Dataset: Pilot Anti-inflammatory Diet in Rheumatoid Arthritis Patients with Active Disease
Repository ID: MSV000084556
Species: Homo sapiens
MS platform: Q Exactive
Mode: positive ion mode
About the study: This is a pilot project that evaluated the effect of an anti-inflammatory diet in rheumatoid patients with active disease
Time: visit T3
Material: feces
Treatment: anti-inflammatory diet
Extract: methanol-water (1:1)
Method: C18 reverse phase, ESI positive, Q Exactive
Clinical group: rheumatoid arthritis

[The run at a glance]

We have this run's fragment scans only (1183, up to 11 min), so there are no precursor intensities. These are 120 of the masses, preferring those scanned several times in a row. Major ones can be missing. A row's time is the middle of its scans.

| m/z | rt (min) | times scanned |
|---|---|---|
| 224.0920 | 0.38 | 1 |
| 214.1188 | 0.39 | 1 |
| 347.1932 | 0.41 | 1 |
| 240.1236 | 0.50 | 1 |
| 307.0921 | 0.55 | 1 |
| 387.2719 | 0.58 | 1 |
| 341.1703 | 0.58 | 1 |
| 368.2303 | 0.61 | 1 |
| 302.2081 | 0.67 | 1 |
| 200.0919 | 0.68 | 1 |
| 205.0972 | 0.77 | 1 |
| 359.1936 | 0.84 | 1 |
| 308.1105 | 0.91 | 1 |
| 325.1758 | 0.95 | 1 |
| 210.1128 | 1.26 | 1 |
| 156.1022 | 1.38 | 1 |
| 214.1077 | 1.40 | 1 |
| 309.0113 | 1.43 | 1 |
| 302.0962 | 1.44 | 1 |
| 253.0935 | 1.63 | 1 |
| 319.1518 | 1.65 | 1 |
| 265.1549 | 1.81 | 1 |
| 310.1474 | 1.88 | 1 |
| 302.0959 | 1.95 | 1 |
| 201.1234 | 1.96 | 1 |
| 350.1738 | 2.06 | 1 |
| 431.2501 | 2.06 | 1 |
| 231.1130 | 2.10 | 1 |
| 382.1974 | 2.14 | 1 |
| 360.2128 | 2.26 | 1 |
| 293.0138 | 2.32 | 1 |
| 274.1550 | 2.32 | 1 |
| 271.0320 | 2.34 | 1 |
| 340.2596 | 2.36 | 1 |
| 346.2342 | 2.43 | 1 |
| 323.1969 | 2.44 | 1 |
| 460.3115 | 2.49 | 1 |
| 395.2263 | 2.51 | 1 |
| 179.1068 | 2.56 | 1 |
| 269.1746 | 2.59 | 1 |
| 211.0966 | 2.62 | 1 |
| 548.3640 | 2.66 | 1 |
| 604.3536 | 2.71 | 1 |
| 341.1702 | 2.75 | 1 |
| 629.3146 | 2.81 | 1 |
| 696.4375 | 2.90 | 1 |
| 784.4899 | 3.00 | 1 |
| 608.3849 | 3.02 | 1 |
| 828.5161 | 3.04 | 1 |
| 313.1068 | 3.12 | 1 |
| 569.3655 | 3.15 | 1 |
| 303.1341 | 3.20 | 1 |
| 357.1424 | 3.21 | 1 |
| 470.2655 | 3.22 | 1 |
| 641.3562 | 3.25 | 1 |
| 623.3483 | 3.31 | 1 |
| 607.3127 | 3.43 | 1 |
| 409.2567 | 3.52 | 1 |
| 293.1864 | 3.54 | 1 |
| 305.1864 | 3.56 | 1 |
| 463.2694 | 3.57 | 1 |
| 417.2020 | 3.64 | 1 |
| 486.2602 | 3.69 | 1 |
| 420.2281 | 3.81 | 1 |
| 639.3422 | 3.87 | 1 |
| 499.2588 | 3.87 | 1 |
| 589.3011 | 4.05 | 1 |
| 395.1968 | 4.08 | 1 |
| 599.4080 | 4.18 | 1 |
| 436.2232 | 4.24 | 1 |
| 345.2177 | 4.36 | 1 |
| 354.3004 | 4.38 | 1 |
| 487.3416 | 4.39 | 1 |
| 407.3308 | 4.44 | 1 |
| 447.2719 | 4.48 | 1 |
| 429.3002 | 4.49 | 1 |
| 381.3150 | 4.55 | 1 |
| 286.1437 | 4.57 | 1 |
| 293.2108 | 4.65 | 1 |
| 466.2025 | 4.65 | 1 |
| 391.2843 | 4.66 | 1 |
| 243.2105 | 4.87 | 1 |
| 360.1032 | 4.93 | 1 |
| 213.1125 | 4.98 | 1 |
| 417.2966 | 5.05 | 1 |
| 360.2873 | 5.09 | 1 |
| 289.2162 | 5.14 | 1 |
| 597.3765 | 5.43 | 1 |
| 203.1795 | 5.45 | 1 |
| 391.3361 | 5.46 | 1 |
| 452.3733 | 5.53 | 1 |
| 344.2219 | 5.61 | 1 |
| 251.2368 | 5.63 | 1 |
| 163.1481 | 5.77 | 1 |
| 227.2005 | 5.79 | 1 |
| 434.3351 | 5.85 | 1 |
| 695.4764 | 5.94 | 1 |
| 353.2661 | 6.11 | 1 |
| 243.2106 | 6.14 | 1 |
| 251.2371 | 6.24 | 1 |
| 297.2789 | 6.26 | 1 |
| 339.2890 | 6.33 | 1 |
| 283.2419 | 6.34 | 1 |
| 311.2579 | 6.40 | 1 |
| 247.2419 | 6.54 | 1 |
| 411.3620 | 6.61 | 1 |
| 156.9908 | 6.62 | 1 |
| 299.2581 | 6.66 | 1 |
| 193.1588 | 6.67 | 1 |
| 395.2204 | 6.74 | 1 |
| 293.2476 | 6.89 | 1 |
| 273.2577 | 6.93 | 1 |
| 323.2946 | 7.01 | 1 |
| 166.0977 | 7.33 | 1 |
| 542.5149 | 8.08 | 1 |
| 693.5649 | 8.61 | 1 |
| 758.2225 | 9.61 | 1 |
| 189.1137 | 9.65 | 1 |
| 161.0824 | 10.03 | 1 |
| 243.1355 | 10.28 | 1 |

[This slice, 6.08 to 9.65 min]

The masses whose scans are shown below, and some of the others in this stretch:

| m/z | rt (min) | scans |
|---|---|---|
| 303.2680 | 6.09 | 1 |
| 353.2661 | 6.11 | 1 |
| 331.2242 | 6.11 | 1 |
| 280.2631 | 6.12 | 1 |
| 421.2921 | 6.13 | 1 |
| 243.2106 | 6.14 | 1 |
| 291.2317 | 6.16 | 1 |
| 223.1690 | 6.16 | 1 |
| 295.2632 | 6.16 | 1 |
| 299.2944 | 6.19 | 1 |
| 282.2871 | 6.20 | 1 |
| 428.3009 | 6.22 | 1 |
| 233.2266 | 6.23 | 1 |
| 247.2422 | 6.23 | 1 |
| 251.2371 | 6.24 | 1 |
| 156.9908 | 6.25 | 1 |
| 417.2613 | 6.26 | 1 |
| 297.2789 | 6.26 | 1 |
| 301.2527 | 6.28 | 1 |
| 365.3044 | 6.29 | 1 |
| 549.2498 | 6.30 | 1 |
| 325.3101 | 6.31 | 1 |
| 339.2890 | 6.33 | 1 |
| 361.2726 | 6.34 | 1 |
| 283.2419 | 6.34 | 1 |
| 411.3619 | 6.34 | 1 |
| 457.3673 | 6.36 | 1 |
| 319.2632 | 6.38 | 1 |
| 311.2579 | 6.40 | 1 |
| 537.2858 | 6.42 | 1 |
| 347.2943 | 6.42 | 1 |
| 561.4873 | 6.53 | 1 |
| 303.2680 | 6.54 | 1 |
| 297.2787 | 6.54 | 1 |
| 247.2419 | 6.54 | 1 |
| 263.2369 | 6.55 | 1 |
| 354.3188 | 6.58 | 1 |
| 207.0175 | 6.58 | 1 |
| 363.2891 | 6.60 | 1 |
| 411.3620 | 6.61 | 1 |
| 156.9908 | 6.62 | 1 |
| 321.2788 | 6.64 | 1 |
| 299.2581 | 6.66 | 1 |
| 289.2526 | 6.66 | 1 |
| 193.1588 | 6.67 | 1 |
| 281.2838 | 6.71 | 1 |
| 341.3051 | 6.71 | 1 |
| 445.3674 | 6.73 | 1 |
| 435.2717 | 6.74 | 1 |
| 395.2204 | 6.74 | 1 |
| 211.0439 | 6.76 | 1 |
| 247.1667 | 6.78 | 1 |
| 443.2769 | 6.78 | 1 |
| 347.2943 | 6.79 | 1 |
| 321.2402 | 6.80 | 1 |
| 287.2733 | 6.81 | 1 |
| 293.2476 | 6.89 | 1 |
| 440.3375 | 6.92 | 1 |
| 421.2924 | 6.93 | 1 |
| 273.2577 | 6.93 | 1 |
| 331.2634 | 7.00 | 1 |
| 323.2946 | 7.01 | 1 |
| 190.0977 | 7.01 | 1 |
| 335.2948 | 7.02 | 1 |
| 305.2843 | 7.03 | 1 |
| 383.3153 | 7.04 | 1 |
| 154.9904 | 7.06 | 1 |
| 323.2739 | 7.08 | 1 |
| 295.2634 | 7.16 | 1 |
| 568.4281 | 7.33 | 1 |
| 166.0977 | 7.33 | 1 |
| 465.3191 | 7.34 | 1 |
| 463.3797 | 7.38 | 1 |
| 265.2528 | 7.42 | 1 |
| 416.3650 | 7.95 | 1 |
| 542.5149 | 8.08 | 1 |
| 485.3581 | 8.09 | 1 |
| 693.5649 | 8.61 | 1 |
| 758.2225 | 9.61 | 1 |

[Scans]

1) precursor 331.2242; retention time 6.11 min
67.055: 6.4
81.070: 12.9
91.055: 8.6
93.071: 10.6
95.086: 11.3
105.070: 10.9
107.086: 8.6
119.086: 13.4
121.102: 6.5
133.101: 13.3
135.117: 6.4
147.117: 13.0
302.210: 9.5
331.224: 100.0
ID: Ion formula probably C19H32NaO3+. This ion alone may not settle the call. Estimated probability 0.88.
Peaks: 67.055: C5H7+; 81.070: C6H9+; 91.055: C7H7+; 93.071: C7H9+; 95.086: C7H11+; 105.070: C8H9+; 107.086: C8H11+; 119.086: C9H11+; 121.102: C9H13+; 133.101: C10H13+; 135.117: C10H15+; 147.117: C11H15+; 331.224: C19H32NaO3+ (precursor)

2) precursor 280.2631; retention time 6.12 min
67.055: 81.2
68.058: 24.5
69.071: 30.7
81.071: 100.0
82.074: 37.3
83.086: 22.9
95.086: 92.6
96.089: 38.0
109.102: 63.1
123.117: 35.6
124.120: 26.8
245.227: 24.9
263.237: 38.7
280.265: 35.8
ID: Tentatively the lipid FA 18:2 amide (C18H33NO, [M+H]+). Estimated probability 0.64.
Peaks: 67.055: C5H7+; 69.071: C5H9+; 81.071: C6H9+; 83.086: C6H11+; 95.086: C7H11+; 109.102: C8H13+; 123.117: C9H15+; 245.227: C18H29+ (H2O + NH3 lost); 263.237: C18H31O+ (NH3 lost); 280.265: C18H34NO+ (precursor)

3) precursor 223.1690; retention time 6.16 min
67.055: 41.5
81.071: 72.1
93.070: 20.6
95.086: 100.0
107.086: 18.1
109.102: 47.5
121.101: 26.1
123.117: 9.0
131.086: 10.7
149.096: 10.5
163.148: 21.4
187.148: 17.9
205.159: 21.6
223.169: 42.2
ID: Level 3: related to FA 18:3, with -C4H8 (-56.0626 Da). Formula C14H22O2, [M+H]+. Probably C4H8 fewer (shorter chain); the site is not known. The scaffold is a hypothesis.
Peaks: 67.055: C5H7+; 81.071: C6H9+; 93.070: C7H9+; 95.086: C7H11+; 107.086: C8H11+; 109.102: C8H13+; 121.101: C9H13+; 123.117: C9H15+; 149.096: C10H13O+ (C4H10O lost); 163.148: C12H19+ (C2H4O2 lost); 187.148: C14H19+ (2 H2O lost); 205.159: C14H21O+ (H2O lost); 223.169: C14H23O2+ (precursor)

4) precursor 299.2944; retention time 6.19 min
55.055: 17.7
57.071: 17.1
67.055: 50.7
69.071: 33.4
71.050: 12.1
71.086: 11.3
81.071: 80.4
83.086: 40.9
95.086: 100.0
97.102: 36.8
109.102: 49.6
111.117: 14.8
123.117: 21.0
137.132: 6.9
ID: Likely formula C19H38O2 ([M+H]+, ion C19H39O2+). Estimated probability 0.86.
Chance of each structure for C19H38O2 [M+H]+: nonadec-10-ene-1,2-diol, CCCCCCCCC=CCCCCCCCC(O)CO 7%; 10-hydroxynonadecan-2-one, CCCCCCCCCC(O)CCCCCCCC(C)=O 5%; other 88%
Peaks: 55.055: C4H7+; 57.071: C4H9+; 67.055: C5H7+; 69.071: C5H9+; 71.050: C4H7O+; 71.086: C5H11+; 81.071: C6H9+; 83.086: C6H11+; 95.086: C7H11+; 97.102: C7H13+; 109.102: C8H13+; 111.117: C8H15+; 123.117: C9H15+; 137.132: C10H17+

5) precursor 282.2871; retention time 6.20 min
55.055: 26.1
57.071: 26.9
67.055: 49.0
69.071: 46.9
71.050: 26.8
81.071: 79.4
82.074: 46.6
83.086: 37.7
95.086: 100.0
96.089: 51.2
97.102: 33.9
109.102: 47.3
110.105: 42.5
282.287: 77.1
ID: The ion is C19H37O+. What was isolated is the M+1 isotope of that ion. Estimated probability 0.97.

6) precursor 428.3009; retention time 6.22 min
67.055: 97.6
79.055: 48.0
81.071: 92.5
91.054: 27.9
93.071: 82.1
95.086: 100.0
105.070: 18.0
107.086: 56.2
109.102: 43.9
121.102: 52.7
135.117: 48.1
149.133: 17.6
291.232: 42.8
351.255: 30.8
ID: Likely formula C23H38O6 ([M+NH4]+, ion C23H42NO6+). Estimated probability 0.98. Likely class: Fatty Acyls.
Peaks: 67.055: C5H7+; 79.055: C6H7+; 81.071: C6H9+; 91.054: C7H7+; 93.071: C7H9+; 95.086: C7H11+; 105.070: C8H9+; 107.086: C8H11+; 109.102: C8H13+; 121.102: C9H13+; 135.117: C10H15+; 149.133: C11H17+; 291.232: C19H31O2+; 351.255: C21H35O4+ (C2H7NO2 lost)

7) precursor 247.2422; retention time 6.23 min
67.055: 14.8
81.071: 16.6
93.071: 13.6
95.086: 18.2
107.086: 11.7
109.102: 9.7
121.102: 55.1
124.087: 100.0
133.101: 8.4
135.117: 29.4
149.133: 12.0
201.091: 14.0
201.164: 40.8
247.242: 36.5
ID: The ion is C18H31+. Estimated probability 1.00.
Chance of each structure: octadeca-7,9,12-trien-6-ol, CCCCCC=CCC=CC=CC(O)CCCCC as [M+H-H2O]+ 16%; octadeca-9,12,15-trien-8-ol, CCC=CCC=CCC=CC(O)CCCCCCC as [M+H-H2O]+ 8%; octadeca-3,6,9,12-tetraene, CCC=CCC=CCC=CCC=CCCCCC as [M+H]+ 6%; other 70%
Peaks: 67.055: C5H7+; 81.071: C6H9+; 93.071: C7H9+; 95.086: C7H11+; 107.086: C8H11+; 109.102: C8H13+; 121.102: C9H13+; 133.101: C10H13+; 135.117: C10H15+; 149.133: C11H17+ (C7H14 lost); 247.242: C18H31+ (precursor)

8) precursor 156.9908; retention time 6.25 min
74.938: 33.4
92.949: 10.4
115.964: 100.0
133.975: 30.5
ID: Likely inorganic or metal-containing ion. Estimated probability 0.80.

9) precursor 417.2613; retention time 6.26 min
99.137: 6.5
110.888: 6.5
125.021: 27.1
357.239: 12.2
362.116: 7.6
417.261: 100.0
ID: Ion formula probably C23H38NaO5+.

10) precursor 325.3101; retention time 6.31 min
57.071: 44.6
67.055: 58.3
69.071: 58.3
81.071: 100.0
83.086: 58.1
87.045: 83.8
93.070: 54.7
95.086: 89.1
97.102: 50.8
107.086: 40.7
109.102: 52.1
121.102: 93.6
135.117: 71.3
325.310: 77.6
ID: Tentatively the lipid FA 21:1 (C21H40O2, [M+H]+). Estimated probability 0.68.
Peaks: 57.071: C4H9+; 67.055: C5H7+; 69.071: C5H9+; 81.071: C6H9+; 83.086: C6H11+; 87.045: C4H7O2+; 93.070: C7H9+; 95.086: C7H11+; 97.102: C7H13+; 107.086: C8H11+; 109.102: C8H13+; 121.102: C9H13+; 135.117: C10H15+; 325.310: C21H41O2+ (precursor)

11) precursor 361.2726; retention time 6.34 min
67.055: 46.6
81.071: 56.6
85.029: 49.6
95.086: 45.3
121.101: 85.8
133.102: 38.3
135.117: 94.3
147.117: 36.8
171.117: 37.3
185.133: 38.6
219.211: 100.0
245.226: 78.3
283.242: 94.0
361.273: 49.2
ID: The ion is C23H37O3+. Estimated probability 1.00.
Peaks: 67.055: C5H7+; 81.071: C6H9+; 85.029: C4H5O2+; 95.086: C7H11+; 121.101: C9H13+; 133.102: C10H13+; 135.117: C10H15+; 147.117: C11H15+; 171.117: C13H15+; 185.133: C14H17+; 219.211: C16H27+; 245.226: C18H29+; 283.242: C21H31+ (C2H6O3 lost); 361.273: C23H37O3+ (precursor)

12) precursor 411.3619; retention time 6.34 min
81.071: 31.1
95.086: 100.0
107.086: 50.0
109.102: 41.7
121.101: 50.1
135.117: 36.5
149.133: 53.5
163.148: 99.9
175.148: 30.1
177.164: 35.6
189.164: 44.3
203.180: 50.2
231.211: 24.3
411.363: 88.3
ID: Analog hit: Katonic acid methyl ester | COC(=O)C1(C)CCC2(C)CCC3(C)C(=CCC4C5(C)CCC(O)C(C)(C)C5CCC43C)C2C1 | [M+H-H2O]+ | delta -42.0106 | -C2H2O. That gives C29H47O+. The link is tentative.
Peaks: 81.071: C6H9+; 95.086: C7H11+; 107.086: C8H11+; 109.102: C8H13+; 121.101: C9H13+; 135.117: C10H15+; 149.133: C11H17+; 163.148: C12H19+; 175.148: C13H19+; 177.164: C13H21+; 189.164: C14H21+; 203.180: C15H23+; 231.211: C17H27+; 411.363: C29H47O+ (precursor)

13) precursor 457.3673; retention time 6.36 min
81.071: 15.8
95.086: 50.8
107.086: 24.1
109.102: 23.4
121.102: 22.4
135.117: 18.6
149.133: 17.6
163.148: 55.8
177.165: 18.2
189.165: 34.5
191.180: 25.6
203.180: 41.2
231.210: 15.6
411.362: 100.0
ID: Likely formula C30H48O3 ([M+H]+, ion C30H49O3+). Estimated probability 0.95. Likely class: Prenol lipids.
Peaks: 81.071: C6H9+; 95.086: C7H11+; 107.086: C8H11+; 109.102: C8H13+; 121.102: C9H13+; 135.117: C10H15+; 149.133: C11H17+; 163.148: C12H19+; 177.165: C13H21+; 189.165: C14H21+; 191.180: C14H23+; 203.180: C15H23+; 231.210: C17H27+; 411.362: C29H47O+ (CH2O2 lost)

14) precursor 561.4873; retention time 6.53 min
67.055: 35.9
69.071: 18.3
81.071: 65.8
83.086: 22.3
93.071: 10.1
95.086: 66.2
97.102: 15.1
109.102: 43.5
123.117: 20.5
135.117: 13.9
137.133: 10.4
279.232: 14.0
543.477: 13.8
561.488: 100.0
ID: The ion is C36H65O4+. Estimated probability 1.00.
Peaks: 67.055: C5H7+; 69.071: C5H9+; 81.071: C6H9+; 83.086: C6H11+; 93.071: C7H9+; 95.086: C7H11+; 97.102: C7H13+; 109.102: C8H13+; 123.117: C9H15+; 135.117: C10H15+; 137.133: C10H17+; 279.232: C18H31O2+; 543.477: C36H63O3+ (H2O lost); 561.488: C36H65O4+ (precursor)

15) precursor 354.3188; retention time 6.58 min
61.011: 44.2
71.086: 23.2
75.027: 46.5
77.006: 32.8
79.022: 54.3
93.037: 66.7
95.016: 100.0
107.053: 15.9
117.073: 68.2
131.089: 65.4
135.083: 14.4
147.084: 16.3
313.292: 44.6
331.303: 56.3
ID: Small ions: 71.086 C5H11+. No confident formula. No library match.

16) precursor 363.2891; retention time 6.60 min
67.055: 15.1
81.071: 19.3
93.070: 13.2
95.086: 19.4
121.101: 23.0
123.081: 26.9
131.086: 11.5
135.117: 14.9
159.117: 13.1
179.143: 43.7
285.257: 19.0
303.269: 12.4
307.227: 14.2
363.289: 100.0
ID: Ion formula probably C23H39O3+. Estimated probability 0.88.
Peaks: 67.055: C5H7+; 81.071: C6H9+; 93.070: C7H9+; 95.086: C7H11+; 121.101: C9H13+; 123.081: C8H11O+; 131.086: C10H11+; 135.117: C10H15+; 159.117: C12H15+; 179.143: C12H19O+; 303.269: C21H35O+ (C2H4O2 lost); 307.227: C19H31O3+ (C4H8 lost); 363.289: C23H39O3+ (precursor)

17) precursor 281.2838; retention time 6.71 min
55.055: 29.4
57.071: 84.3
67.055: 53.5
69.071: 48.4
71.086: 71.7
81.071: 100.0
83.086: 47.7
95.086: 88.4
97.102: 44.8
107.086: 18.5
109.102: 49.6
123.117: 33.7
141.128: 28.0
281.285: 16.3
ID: The ion is C19H37O+. Estimated probability 1.00.
Peaks: 55.055: C4H7+; 57.071: C4H9+; 67.055: C5H7+; 69.071: C5H9+; 71.086: C5H11+; 81.071: C6H9+; 83.086: C6H11+; 95.086: C7H11+; 97.102: C7H13+; 107.086: C8H11+; 109.102: C8H13+; 123.117: C9H15+; 141.128: C9H17O+; 281.285: C19H37O+ (precursor)

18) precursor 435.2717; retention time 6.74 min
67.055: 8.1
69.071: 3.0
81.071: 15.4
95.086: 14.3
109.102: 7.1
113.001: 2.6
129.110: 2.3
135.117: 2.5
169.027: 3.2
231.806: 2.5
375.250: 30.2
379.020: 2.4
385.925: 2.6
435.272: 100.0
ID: Likely formula C23H40O6 ([M+Na]+, ion C23H40NaO6+). Estimated probability 0.94.
Chance of each structure for C23H40O6 [M+Na]+: 2,4-diacetyloxyheptadec-16-enyl acetate, C=CCCCCCCCCCCCC(CC(COC(C)=O)OC(C)=O)OC(C)=O 24%; other 76%
Peaks: 67.055: C5H7+; 69.071: C5H9+; 81.071: C6H9+; 95.086: C7H11+; 109.102: C8H13+; 135.117: C10H15+; 375.250: C21H36NaO4+ (C2H4O2 lost); 435.272: C23H40NaO6+ (precursor)

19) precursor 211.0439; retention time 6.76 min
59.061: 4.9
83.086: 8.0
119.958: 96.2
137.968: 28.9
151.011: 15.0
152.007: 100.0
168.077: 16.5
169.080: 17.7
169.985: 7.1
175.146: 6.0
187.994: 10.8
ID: No confident formula. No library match.

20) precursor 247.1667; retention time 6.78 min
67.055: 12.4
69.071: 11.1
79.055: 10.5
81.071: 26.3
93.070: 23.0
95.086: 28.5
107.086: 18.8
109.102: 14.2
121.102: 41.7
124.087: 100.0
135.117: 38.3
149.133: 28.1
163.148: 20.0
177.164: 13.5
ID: Ion formula probably C16H23O2+. Estimated probability 0.89.
Peaks: 67.055: C5H7+; 69.071: C5H9+; 79.055: C6H7+; 81.071: C6H9+; 93.070: C7H9+; 95.086: C7H11+; 107.086: C8H11+; 109.102: C8H13+; 121.102: C9H13+; 135.117: C10H15+; 149.133: C11H17+ (C5H6O2 lost); 163.148: C12H19+ (C4H4O2 lost); 177.164: C13H21+ (C3H2O2 lost)

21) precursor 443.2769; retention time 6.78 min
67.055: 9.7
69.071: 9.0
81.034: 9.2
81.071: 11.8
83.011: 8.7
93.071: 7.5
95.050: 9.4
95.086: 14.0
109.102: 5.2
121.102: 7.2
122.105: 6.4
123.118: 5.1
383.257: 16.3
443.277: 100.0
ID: Likely formula C25H40O5 ([M+Na]+, ion C25H40NaO5+). Estimated probability 0.96.
Peaks: 67.055: C5H7+; 69.071: C5H9+; 81.034: C5H5O+; 81.071: C6H9+; 83.011: C2H4NaO2+; 93.071: C7H9+; 95.050: C6H7O+; 95.086: C7H11+; 109.102: C8H13+; 121.102: C9H13+; 123.118: C9H15+; 383.257: C23H36NaO3+ (C2H4O2 lost); 443.277: C25H40NaO5+ (precursor)

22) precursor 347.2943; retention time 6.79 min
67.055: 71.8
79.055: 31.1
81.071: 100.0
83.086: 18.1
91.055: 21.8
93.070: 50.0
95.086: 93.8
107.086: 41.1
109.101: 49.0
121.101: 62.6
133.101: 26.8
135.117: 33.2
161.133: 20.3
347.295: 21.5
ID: The ion is C23H39O2+. Estimated probability 0.99.
Peaks: 67.055: C5H7+; 79.055: C6H7+; 81.071: C6H9+; 83.086: C6H11+; 91.055: C7H7+; 93.070: C7H9+; 95.086: C7H11+; 107.086: C8H11+; 109.101: C8H13+; 121.101: C9H13+; 133.101: C10H13+; 135.117: C10H15+; 161.133: C12H17+; 347.295: C23H39O2+ (precursor)

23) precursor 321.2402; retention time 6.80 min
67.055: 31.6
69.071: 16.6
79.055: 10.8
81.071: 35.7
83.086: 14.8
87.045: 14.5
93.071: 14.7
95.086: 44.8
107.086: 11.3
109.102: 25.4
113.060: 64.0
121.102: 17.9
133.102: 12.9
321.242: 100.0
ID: Ion formula probably C18H34NaO3+. Estimated probability 0.78.
Peaks: 67.055: C5H7+; 69.071: C5H9+; 79.055: C6H7+; 81.071: C6H9+; 83.086: C6H11+; 87.045: C4H7O2+; 93.071: C7H9+; 95.086: C7H11+; 107.086: C8H11+; 109.102: C8H13+; 113.060: C6H9O2+; 121.102: C9H13+; 133.102: C10H13+; 321.242: C18H34NaO3+ (precursor)

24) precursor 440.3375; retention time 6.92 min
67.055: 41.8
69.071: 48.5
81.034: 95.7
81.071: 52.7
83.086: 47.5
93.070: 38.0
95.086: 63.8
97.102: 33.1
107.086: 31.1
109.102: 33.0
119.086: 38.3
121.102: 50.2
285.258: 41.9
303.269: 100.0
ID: Likely formula C25H42O5 ([M+NH4]+, ion C25H46NO5+). Estimated probability 0.98.
Peaks: 67.055: C5H7+; 69.071: C5H9+; 81.034: C5H5O+; 81.071: C6H9+; 83.086: C6H11+; 93.070: C7H9+; 95.086: C7H11+; 97.102: C7H13+; 107.086: C8H11+; 109.102: C8H13+; 119.086: C9H11+; 121.102: C9H13+; 303.269: C21H35O+

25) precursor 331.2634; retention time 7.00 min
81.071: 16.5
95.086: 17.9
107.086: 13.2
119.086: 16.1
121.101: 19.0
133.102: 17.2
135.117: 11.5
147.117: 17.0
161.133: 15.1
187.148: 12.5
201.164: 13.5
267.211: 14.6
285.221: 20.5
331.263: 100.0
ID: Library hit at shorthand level: FA 20:5 ethyl ester | C22H34O2 | [M+H]+.
Peaks: 81.071: C6H9+; 95.086: C7H11+; 107.086: C8H11+; 119.086: C9H11+; 121.101: C9H13+; 133.102: C10H13+; 135.117: C10H15+; 147.117: C11H15+; 161.133: C12H17+; 187.148: C14H19+; 201.164: C15H21+; 267.211: C20H27+; 285.221: C20H29O+ (C2H6O lost); 331.263: C22H35O2+ (precursor)

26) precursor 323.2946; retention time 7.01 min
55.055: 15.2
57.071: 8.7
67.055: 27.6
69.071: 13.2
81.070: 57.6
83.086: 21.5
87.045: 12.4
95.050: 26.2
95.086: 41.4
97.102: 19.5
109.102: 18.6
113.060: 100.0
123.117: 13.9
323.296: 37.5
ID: Likely formula C21H38O2 ([M+H]+, ion C21H39O2+). Estimated probability 0.77.
Chance of each structure for C21H38O2 [M+H]+: pentadecyl (2E,4E)-hexa-2,4-dienoate, CC=CC=CC(=O)OCCCCCCCCCCCCCCC 18%; other 82%
Peaks: 55.055: C4H7+; 57.071: C4H9+; 67.055: C5H7+; 69.071: C5H9+; 81.070: C6H9+; 83.086: C6H11+; 87.045: C4H7O2+; 95.050: C6H7O+; 95.086: C7H11+; 97.102: C7H13+; 109.102: C8H13+; 113.060: C6H9O2+; 123.117: C9H15+; 323.296: C21H39O2+ (precursor)

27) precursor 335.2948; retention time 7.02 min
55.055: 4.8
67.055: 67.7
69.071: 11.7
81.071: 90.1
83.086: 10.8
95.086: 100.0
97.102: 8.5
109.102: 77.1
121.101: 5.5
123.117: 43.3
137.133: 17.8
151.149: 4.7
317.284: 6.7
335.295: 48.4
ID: The ion is C22H39O2+. Estimated probability 1.00.
Peaks: 55.055: C4H7+; 67.055: C5H7+; 69.071: C5H9+; 81.071: C6H9+; 83.086: C6H11+; 95.086: C7H11+; 97.102: C7H13+; 109.102: C8H13+; 121.101: C9H13+; 123.117: C9H15+; 137.133: C10H17+; 151.149: C11H19+; 317.284: C22H37O+ (H2O lost); 335.295: C22H39O2+ (precursor)

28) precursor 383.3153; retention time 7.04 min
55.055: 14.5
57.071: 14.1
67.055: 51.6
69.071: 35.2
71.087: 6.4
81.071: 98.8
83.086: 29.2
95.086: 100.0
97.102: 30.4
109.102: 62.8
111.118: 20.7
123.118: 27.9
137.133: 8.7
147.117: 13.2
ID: The ion is C23H43O4+. Estimated probability 0.98.
Peaks: 55.055: C4H7+; 57.071: C4H9+; 67.055: C5H7+; 69.071: C5H9+; 71.087: C5H11+; 81.071: C6H9+; 83.086: C6H11+; 95.086: C7H11+; 97.102: C7H13+; 109.102: C8H13+; 111.118: C8H15+; 123.118: C9H15+; 137.133: C10H17+; 147.117: C11H15+

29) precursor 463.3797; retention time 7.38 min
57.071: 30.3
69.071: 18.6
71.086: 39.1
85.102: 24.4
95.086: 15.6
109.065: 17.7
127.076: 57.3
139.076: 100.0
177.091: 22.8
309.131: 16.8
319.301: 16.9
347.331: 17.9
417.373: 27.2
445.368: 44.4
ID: The ion is C29H51O4+. Estimated probability 0.98.
Chance of each structure for C29H50O4 [M+H]+: CC1=C(C)C(=O)C2(CCC(C)(O)CCCC(C)CCCC(C)CCCC(C)C)OC2(C)C1=O 13%; Alpha-Tocospiro A, CC(=O)C1(O)C(C)=C(C)C(=O)C12CCC(C)(CCCC(C)CCCC(C)CCCC(C)C)O2 13%; CC1=C(CCC(C)(O)CCCC(C)CCCC(C)CCCC(C)C)C(=O)C2(C)OC2(C)C1=O 10%; CC1=C2CCC(C)(CCCC(C)CCCC(C)CCCC(C)C)OC23OC3(C)C(C)(O)C1=O 8%; CC1=C(C)C(=O)C2(C)OC(C)(CCCC(C)CCCC(C)CCCC(C)C)CCC2(O)C1=O 7%; other 49%
Peaks: 57.071: C4H9+; 69.071: C5H9+; 71.086: C5H11+; 85.102: C6H13+; 95.086: C7H11+; 109.065: C7H9O+; 127.076: C7H11O2+; 139.076: C8H11O2+; 177.091: C11H13O2+; 319.301: C22H39O+; 347.331: C24H43O+; 417.373: C28H49O2+ (CH2O2 lost); 445.368: C29H49O3+ (H2O lost)

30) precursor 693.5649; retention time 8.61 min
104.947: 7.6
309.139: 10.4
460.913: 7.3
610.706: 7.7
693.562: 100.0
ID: Likely inorganic or metal-containing ion. Estimated probability 0.65.

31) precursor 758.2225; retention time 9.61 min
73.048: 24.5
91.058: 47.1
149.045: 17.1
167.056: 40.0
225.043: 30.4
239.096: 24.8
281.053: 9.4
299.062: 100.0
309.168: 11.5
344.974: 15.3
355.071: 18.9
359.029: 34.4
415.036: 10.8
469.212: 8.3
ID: Likely siloxane background ion. Estimated probability 0.95.

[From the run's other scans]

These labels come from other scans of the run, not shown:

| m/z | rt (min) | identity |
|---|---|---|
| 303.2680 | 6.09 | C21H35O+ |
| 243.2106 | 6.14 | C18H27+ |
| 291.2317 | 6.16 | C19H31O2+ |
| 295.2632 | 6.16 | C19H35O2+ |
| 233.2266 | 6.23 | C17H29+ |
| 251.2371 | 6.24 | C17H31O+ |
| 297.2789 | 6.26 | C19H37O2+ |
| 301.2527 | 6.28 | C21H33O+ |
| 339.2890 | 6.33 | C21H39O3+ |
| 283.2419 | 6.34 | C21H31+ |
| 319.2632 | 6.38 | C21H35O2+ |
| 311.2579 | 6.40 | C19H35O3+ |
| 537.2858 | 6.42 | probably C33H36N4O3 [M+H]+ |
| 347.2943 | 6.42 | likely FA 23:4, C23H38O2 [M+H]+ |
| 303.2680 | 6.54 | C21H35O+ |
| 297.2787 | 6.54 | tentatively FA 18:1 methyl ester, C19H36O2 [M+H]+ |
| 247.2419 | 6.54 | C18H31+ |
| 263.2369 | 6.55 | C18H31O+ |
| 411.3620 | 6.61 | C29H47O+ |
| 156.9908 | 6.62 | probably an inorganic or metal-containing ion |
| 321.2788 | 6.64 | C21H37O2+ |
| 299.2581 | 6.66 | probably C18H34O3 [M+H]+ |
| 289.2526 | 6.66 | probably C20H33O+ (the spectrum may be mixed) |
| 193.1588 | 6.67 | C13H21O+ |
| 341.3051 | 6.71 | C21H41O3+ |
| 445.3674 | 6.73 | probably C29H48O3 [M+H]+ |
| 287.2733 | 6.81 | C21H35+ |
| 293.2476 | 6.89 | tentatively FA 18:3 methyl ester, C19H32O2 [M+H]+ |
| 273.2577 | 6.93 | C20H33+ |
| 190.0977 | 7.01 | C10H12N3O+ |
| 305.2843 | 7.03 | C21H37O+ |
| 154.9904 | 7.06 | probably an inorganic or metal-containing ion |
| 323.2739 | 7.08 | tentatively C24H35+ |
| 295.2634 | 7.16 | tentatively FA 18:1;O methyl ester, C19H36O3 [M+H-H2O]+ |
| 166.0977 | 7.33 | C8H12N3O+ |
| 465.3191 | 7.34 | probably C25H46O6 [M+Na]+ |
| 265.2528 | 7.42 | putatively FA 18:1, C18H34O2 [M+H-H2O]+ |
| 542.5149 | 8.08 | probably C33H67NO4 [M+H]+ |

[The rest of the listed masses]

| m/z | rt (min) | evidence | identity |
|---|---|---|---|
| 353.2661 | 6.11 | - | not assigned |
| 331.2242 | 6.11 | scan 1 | tentatively C19H32NaO3+ |
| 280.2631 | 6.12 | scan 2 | tentatively FA 18:2 amide, C18H33NO [M+H]+ |
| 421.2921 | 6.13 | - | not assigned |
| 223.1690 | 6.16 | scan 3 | probably C14H22O2 [M+H]+ |
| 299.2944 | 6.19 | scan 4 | probably C19H38O2 [M+H]+ |
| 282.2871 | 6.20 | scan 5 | perhaps an isotope peak of C19H37O+ |
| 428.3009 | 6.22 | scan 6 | probably C23H38O6 [M+NH4]+ |
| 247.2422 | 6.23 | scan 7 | C18H31+ |
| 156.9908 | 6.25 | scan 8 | probably an inorganic or metal-containing ion |
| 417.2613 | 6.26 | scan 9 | tentatively C23H38NaO5+ |
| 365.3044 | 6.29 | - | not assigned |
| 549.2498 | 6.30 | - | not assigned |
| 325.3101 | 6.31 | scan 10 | tentatively FA 21:1, C21H40O2 [M+H]+ |
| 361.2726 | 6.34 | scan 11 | C23H37O3+ |
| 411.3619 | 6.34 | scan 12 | C29H47O+ |
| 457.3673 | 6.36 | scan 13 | probably C30H48O3 [M+H]+ |
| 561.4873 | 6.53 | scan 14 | C36H65O4+ |
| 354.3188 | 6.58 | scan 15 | not assigned |
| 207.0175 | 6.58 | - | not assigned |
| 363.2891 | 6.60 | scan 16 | tentatively C23H39O3+ |
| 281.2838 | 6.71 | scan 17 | C19H37O+ |
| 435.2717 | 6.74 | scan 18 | probably C23H40O6 [M+Na]+ |
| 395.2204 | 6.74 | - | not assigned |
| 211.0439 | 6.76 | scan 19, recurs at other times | not assigned (perhaps background, or a peak's tail) |
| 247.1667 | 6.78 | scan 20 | tentatively C16H23O2+ |
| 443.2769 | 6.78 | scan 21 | probably C25H40O5 [M+Na]+ |
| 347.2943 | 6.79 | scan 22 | C23H39O2+ |
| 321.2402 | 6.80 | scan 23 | tentatively C18H34NaO3+ |
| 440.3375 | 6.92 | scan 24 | probably C25H42O5 [M+NH4]+ |
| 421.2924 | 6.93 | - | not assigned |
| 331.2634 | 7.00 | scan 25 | putatively FA 20:5 ethyl ester, C22H34O2 [M+H]+ |
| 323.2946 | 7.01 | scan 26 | probably C21H38O2 [M+H]+ |
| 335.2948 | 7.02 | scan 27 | C22H39O2+ |
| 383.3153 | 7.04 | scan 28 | C23H43O4+ |
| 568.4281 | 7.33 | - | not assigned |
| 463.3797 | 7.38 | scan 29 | C29H51O4+ |
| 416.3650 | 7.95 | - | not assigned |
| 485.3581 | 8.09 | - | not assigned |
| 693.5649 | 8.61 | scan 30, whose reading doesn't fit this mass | not assigned |
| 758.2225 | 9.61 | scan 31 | probably a siloxane background ion |